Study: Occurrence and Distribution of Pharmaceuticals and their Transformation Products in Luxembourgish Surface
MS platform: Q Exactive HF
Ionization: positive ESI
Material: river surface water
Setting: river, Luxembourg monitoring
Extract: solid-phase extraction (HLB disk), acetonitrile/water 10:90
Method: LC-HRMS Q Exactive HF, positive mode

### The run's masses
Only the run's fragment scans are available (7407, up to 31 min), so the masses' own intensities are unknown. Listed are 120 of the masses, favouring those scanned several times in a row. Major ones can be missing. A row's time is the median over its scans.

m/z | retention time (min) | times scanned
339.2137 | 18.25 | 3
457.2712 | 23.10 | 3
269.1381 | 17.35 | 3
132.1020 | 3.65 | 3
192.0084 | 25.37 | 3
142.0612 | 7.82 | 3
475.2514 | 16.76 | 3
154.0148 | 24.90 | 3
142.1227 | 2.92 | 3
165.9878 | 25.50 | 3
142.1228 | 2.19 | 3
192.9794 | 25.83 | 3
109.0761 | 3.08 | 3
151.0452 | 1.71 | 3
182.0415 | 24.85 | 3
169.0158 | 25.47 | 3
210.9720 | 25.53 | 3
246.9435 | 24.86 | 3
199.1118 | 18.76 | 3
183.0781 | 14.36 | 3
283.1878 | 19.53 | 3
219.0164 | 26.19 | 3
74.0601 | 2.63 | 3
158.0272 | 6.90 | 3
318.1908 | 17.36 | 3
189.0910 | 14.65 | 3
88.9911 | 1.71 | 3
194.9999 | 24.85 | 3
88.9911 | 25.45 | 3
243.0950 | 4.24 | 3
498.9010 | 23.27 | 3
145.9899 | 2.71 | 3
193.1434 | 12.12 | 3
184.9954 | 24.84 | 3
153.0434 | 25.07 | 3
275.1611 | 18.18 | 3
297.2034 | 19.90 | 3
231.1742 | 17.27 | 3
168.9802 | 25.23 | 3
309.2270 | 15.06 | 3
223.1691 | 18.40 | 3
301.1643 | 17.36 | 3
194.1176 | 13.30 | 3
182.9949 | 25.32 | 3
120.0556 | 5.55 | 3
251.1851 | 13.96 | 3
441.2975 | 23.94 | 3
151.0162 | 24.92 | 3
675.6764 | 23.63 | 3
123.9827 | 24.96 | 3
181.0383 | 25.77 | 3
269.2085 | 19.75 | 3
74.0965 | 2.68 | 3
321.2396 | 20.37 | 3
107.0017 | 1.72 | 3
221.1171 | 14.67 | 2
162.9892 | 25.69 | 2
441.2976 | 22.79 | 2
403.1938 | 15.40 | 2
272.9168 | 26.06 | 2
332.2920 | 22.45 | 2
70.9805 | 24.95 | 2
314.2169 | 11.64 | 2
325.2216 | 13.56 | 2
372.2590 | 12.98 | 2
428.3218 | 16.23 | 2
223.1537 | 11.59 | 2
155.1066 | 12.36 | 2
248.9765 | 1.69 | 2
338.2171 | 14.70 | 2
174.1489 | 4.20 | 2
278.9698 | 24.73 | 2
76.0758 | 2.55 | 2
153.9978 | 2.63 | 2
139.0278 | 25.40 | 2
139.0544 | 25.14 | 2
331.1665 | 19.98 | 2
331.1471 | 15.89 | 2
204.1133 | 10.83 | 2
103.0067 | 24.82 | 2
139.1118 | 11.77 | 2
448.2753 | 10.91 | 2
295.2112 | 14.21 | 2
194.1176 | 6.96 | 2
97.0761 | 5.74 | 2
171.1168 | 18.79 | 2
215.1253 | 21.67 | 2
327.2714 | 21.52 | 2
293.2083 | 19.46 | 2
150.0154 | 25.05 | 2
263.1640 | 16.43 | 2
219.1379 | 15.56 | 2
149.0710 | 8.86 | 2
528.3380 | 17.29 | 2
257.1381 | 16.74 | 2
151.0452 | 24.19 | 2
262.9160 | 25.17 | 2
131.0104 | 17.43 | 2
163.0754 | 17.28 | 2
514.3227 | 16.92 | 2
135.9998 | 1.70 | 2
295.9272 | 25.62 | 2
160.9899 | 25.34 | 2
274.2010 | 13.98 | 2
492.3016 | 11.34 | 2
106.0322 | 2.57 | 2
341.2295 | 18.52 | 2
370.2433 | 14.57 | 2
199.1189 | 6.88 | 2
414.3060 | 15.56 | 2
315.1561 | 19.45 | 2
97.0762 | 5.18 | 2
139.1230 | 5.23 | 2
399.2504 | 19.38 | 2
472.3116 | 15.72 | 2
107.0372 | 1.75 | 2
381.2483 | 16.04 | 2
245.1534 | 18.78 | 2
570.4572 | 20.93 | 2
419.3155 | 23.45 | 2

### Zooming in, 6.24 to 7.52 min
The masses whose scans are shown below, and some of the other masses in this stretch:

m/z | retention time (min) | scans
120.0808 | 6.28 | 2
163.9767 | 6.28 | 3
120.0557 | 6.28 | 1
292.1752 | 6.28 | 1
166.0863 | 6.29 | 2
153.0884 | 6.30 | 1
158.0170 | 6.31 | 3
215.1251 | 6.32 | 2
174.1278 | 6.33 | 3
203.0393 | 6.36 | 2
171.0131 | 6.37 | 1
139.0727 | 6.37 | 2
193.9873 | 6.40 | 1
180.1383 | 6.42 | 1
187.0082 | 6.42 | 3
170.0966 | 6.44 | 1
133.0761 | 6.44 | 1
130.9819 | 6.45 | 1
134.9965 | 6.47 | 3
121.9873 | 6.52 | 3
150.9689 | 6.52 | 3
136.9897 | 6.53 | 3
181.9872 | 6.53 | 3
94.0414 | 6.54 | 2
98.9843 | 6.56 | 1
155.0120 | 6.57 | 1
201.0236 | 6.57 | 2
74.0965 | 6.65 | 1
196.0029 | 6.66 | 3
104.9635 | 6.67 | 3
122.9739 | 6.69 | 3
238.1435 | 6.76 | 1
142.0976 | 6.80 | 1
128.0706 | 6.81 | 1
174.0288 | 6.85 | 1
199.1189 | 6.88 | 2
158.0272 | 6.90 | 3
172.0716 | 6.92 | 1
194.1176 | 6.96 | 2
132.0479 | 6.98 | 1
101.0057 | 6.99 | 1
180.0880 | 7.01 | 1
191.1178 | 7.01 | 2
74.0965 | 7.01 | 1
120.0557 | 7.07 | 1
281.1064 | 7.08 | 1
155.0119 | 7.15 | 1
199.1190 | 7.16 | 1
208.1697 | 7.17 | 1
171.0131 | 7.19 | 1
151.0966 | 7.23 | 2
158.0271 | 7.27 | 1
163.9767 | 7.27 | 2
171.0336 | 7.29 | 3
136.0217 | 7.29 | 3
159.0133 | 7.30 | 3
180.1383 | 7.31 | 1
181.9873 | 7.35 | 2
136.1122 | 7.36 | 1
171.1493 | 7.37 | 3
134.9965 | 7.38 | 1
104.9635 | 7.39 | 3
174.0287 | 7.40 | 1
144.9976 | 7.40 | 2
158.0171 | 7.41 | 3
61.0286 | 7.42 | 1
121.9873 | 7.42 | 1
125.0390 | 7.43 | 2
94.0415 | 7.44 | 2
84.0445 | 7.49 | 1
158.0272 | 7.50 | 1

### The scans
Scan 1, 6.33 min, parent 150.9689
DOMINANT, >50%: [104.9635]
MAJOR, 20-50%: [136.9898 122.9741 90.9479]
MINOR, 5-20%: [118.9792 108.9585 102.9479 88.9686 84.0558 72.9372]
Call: Likely inorganic or metal-containing ion.

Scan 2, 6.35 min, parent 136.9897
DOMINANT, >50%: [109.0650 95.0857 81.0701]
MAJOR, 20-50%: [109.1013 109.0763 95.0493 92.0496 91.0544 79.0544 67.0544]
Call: No formula scored well. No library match.

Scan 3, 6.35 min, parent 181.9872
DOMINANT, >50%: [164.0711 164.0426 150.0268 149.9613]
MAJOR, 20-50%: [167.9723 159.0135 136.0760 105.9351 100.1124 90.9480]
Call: Likely inorganic or metal-containing ion.

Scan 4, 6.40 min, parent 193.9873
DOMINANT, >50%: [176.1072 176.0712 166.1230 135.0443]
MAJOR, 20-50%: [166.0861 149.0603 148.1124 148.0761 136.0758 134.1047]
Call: No formula scored well. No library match.

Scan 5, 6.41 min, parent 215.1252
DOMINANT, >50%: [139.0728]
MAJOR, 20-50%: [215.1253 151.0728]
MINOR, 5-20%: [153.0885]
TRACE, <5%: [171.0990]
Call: [M+H]+ of C7H14N6O2; a weak lead is 2-N,4-N-bis(methoxymethyl)-1,3,5-triazine-2,4,6-triamine, COCNc1nc(N)nc(NCOC)n1 or something close to it.

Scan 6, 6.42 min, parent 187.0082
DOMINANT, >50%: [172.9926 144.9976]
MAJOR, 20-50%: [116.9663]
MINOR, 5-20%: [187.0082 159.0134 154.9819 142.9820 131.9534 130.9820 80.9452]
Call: Mass differences fit CH4O to 154.9819, C2H2O to 144.9976. No formula scored well. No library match.

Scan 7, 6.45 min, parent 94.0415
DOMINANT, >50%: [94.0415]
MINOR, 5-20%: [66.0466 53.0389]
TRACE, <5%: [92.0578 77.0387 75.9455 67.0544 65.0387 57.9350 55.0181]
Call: Mass differences fit CO to 66.0466. Small ions: 77.0387 C6H5+, 65.0387 C5H5+, 55.0181 C3H3O+, 53.0389 C4H5+. No formula scored well. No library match.

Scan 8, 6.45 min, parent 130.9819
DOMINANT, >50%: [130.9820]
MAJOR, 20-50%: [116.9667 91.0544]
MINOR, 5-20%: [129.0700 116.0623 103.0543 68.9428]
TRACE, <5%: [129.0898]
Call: No formula scored well. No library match.

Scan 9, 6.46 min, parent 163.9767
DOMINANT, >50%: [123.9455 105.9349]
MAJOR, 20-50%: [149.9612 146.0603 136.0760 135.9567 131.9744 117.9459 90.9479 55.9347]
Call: Likely inorganic or metal-containing ion.

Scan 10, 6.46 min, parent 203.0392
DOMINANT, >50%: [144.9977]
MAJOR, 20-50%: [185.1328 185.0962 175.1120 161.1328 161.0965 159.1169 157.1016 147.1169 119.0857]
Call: No formula scored well. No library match.

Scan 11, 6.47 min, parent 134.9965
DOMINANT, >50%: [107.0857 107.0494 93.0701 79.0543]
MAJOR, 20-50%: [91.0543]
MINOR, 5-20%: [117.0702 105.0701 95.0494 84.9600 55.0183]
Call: Small ions: 55.0183 C3H3O+. No formula scored well. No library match.

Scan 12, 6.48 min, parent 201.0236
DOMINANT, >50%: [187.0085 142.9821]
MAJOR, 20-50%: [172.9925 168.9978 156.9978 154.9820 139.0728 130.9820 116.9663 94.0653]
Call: Mass differences fit C2H4 to 172.9925, CH4O to 168.9978, C2H6O to 154.9820. No formula scored well. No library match.

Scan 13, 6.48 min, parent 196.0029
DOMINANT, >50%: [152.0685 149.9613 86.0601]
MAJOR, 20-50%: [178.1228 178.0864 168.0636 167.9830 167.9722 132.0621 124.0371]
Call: Likely inorganic or metal-containing ion. A better scan would help confirm this.

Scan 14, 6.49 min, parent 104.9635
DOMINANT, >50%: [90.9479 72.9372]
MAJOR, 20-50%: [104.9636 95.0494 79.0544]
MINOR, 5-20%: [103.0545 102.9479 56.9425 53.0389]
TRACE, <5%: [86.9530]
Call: Probably not a sample metabolite as such: iron adduct ion, FeCH5O2+.

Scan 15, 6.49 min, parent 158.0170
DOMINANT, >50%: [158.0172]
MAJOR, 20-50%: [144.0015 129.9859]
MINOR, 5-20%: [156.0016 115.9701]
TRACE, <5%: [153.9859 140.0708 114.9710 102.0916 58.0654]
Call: Likely metal adduct ion.

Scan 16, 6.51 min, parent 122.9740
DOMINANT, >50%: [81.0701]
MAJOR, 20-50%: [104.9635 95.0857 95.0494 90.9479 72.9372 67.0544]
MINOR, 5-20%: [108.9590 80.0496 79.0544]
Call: Mass differences fit H2O to 104.9635, CH4O to 90.9479. No formula scored well. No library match.

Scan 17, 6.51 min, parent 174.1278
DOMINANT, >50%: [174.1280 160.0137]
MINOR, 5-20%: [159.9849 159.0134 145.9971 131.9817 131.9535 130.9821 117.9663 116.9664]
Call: Best ion formula, uncertain: C12H16N+. Another ion of the same compound would help confirm this. Much of the strong signal is not assigned to this ion.

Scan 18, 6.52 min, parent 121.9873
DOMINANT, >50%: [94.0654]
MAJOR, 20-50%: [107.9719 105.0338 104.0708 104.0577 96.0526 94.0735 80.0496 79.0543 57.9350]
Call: No formula scored well. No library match.

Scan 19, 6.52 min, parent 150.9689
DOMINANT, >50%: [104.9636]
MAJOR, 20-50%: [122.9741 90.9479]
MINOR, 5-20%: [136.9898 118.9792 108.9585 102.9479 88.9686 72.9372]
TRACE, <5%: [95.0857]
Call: Likely inorganic or metal-containing ion.

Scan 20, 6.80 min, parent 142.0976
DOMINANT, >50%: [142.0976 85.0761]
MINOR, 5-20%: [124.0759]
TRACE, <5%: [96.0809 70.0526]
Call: Ion formula C6H12N3O+; adduct and structure open. May be an in-source fragment.
Peak formulas, by exact mass: 85.0761 C4H9N2+ (loss of C2H3NO); 142.0976 C6H12N3O+ (precursor)

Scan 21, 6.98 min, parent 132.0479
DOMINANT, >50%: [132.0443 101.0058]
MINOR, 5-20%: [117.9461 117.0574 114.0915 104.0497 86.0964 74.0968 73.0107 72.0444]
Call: Mass differences fit CH5N to 101.0058. Small ions: 72.0444 C3H6NO+. Formula candidates: C5H10NOS+, score 0.17. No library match.

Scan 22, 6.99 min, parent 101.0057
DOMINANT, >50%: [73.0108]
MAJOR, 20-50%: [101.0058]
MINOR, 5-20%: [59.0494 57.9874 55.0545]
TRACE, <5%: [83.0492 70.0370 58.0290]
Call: Best ion formula, uncertain: C4H5OS+.
Ranked candidates for C4H6O2S [M+H-H2O]+: 3-Methylthioacrylic acid, CSC=CC(=O)O 0.11; something else 0.89
Peak formulas, by exact mass: 73.0108 C3H5S+ (loss of CO); 101.0058 C4H5OS+ (precursor)

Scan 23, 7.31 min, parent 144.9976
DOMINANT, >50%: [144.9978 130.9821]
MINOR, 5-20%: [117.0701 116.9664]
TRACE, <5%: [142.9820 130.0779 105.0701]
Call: Likely inorganic or metal-containing ion.

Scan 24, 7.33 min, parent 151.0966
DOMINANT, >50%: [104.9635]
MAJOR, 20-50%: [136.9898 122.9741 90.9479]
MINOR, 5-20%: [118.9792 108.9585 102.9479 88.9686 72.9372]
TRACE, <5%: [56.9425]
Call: Ion C6H15O4+, likely [M+H]+ of C6H14O4; structure open. Much of the strong signal is not assigned to this ion.

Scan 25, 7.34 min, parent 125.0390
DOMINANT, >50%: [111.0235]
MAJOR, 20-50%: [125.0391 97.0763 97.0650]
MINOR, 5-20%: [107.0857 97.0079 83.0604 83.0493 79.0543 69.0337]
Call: Mass differences fit C2H4 to 97.0079. No formula scored well. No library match.

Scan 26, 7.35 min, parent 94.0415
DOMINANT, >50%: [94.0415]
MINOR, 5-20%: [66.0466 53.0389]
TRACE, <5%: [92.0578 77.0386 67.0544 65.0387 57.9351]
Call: Mass differences fit CO to 66.0466. Small ions: 77.0386 C6H5+, 65.0387 C5H5+, 53.0389 C4H5+. No formula scored well. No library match.

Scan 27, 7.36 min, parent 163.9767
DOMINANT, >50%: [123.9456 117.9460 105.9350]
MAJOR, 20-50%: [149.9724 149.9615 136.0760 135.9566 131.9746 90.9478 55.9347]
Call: Likely inorganic or metal-containing ion.

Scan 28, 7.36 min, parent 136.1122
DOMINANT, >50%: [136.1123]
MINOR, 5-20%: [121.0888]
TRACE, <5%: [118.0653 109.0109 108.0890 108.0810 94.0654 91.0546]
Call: Ion formula C9H14N+; adduct and structure open.
Peak formulas, by exact mass: 91.0546 C7H7+ (loss of C2H7N); 94.0654 C6H8N+ (loss of C3H6); 108.0810 C7H10N+ (loss of C2H4); 121.0888 C8H11N+•; 136.1123 C9H14N+ (precursor)

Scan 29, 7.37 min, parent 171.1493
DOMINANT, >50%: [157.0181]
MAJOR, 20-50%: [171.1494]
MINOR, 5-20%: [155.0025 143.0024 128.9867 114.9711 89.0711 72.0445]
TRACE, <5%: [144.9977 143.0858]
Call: Best ion formula, uncertain: C9H19N2O+. Much of the strong signal is not assigned to this ion.

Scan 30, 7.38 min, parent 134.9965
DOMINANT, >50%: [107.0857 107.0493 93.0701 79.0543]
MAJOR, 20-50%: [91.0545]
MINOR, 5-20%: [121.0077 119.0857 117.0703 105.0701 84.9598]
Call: No formula scored well. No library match.

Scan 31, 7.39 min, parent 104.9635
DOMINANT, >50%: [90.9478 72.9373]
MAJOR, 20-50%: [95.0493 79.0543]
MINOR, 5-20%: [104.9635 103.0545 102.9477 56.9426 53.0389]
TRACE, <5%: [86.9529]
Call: Probably not a sample metabolite as such: iron adduct ion, FeCH5O2+.

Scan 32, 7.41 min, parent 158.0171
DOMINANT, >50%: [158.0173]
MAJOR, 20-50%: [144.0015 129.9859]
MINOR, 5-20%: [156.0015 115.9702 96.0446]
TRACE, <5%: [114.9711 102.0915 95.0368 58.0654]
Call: Mass differences fit C2H4 to 129.9859, C3H6 to 115.9702. No formula scored well. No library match.

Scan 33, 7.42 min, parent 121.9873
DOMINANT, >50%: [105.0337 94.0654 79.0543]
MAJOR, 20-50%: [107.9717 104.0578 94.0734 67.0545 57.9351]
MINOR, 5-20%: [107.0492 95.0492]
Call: No formula scored well. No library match.

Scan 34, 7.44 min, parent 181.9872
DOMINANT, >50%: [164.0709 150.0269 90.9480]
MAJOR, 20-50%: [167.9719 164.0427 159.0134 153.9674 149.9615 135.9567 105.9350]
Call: Likely inorganic or metal-containing ion.

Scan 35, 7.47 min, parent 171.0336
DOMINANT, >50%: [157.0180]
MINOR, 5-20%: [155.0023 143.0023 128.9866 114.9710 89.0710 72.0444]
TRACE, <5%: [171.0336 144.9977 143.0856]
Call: Probably not a sample metabolite as such: calcium adduct ion, CaC7H10NNa+.

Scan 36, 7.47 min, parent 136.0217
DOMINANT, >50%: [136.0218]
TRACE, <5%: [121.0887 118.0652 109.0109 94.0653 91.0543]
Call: Best ion formula, uncertain: C7H6NS+.

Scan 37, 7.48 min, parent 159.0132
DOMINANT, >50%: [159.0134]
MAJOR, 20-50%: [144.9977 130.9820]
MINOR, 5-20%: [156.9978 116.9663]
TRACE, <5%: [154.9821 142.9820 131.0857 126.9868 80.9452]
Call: Mass differences fit C2H4 to 130.9820, C3H6 to 116.9663. No formula scored well. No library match.

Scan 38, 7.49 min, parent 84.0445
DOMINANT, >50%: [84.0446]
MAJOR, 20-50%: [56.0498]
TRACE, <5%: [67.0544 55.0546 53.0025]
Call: Ion formula C4H6NO+; adduct and structure open. May be an in-source fragment.
Peak formulas, by exact mass: 56.0498 C3H6N+ (loss of CO); 84.0446 C4H6NO+ (precursor)

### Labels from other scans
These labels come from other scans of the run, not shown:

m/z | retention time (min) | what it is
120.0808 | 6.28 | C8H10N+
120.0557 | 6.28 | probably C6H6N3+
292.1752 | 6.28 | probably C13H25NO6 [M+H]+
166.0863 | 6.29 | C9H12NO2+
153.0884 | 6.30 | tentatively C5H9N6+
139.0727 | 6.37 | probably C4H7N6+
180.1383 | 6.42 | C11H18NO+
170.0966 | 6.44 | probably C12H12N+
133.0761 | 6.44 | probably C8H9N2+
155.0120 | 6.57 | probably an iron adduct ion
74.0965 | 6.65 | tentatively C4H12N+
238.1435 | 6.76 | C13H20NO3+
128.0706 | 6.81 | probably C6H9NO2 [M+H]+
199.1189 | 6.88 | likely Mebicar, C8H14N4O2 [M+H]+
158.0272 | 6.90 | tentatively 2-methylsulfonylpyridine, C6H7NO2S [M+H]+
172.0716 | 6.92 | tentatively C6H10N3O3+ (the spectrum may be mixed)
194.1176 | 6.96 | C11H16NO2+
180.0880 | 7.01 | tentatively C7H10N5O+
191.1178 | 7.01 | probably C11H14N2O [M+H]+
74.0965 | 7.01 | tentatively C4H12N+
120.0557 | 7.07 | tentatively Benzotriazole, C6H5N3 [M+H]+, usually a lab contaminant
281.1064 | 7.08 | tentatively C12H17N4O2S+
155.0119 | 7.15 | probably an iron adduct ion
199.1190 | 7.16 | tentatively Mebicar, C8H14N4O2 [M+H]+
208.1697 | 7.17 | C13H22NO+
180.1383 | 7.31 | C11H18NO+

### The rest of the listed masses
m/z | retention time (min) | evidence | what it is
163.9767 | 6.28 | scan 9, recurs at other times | probably an inorganic or metal-containing ion (perhaps background, or a peak's tail)
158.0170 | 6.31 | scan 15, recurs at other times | probably a metal adduct ion (perhaps background, or a peak's tail)
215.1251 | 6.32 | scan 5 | tentatively 2-N,4-N-bis(methoxymethyl)-1,3,5-triazine-2,4,6-triamine or an isomer, C7H14N6O2 [M+H]+, usually a lab contaminant
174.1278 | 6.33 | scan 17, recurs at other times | tentatively C12H16N+ (the spectrum may be mixed) (perhaps background, or a peak's tail)
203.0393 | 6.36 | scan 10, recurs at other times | unknown (perhaps background, or a peak's tail)
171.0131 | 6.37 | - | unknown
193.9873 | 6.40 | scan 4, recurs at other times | unknown (perhaps background, or a peak's tail)
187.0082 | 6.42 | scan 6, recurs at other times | unknown (perhaps background, or a peak's tail)
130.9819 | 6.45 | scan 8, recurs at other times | unknown (perhaps background, or a peak's tail)
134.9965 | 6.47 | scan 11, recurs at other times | unknown (perhaps background, or a peak's tail)
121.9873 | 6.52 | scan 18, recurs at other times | unknown (perhaps background, or a peak's tail)
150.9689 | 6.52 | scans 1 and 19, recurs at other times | probably an inorganic or metal-containing ion (perhaps background, or a peak's tail)
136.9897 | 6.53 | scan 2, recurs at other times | unknown (perhaps background, or a peak's tail)
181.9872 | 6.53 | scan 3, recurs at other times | probably an inorganic or metal-containing ion (perhaps background, or a peak's tail)
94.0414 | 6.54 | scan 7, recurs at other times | unknown (perhaps background, or a peak's tail)
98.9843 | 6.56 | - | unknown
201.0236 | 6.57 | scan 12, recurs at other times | unknown (perhaps background, or a peak's tail)
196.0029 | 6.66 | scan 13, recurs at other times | probably an inorganic or metal-containing ion (perhaps background, or a peak's tail)
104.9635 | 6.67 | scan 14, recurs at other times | probably an iron adduct ion (perhaps background, or a peak's tail)
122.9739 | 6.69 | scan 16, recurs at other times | unknown (perhaps background, or a peak's tail)
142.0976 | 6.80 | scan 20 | C6H12N3O+
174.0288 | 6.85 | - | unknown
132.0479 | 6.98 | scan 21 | unknown
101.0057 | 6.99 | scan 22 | tentatively C4H5OS+
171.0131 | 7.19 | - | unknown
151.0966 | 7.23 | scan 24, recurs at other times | probably C6H14O4 [M+H]+ (the spectrum may be mixed) (perhaps background, or a peak's tail)
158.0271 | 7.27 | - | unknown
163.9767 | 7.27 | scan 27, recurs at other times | probably an inorganic or metal-containing ion (perhaps background, or a peak's tail)
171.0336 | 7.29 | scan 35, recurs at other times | probably a calcium adduct ion (perhaps background, or a peak's tail)
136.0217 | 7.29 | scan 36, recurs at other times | tentatively C7H6NS+ (perhaps background, or a peak's tail)
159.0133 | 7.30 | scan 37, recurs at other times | unknown (perhaps background, or a peak's tail)
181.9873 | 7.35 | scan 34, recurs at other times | probably an inorganic or metal-containing ion (perhaps background, or a peak's tail)
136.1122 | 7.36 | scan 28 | C9H14N+
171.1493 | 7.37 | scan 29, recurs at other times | tentatively C9H19N2O+ (the spectrum may be mixed) (perhaps background, or a peak's tail)
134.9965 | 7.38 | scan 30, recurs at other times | unknown (perhaps background, or a peak's tail)
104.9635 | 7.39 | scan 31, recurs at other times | probably an iron adduct ion (perhaps background, or a peak's tail)
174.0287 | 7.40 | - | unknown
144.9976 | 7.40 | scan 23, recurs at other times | probably an inorganic or metal-containing ion (perhaps background, or a peak's tail)
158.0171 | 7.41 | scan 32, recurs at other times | unknown (perhaps background, or a peak's tail)
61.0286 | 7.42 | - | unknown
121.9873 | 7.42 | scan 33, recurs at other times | unknown (perhaps background, or a peak's tail)
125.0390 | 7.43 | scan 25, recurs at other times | unknown (perhaps background, or a peak's tail)
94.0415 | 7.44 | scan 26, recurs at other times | unknown (perhaps background, or a peak's tail)
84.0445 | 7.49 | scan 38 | probably C4H6NO+
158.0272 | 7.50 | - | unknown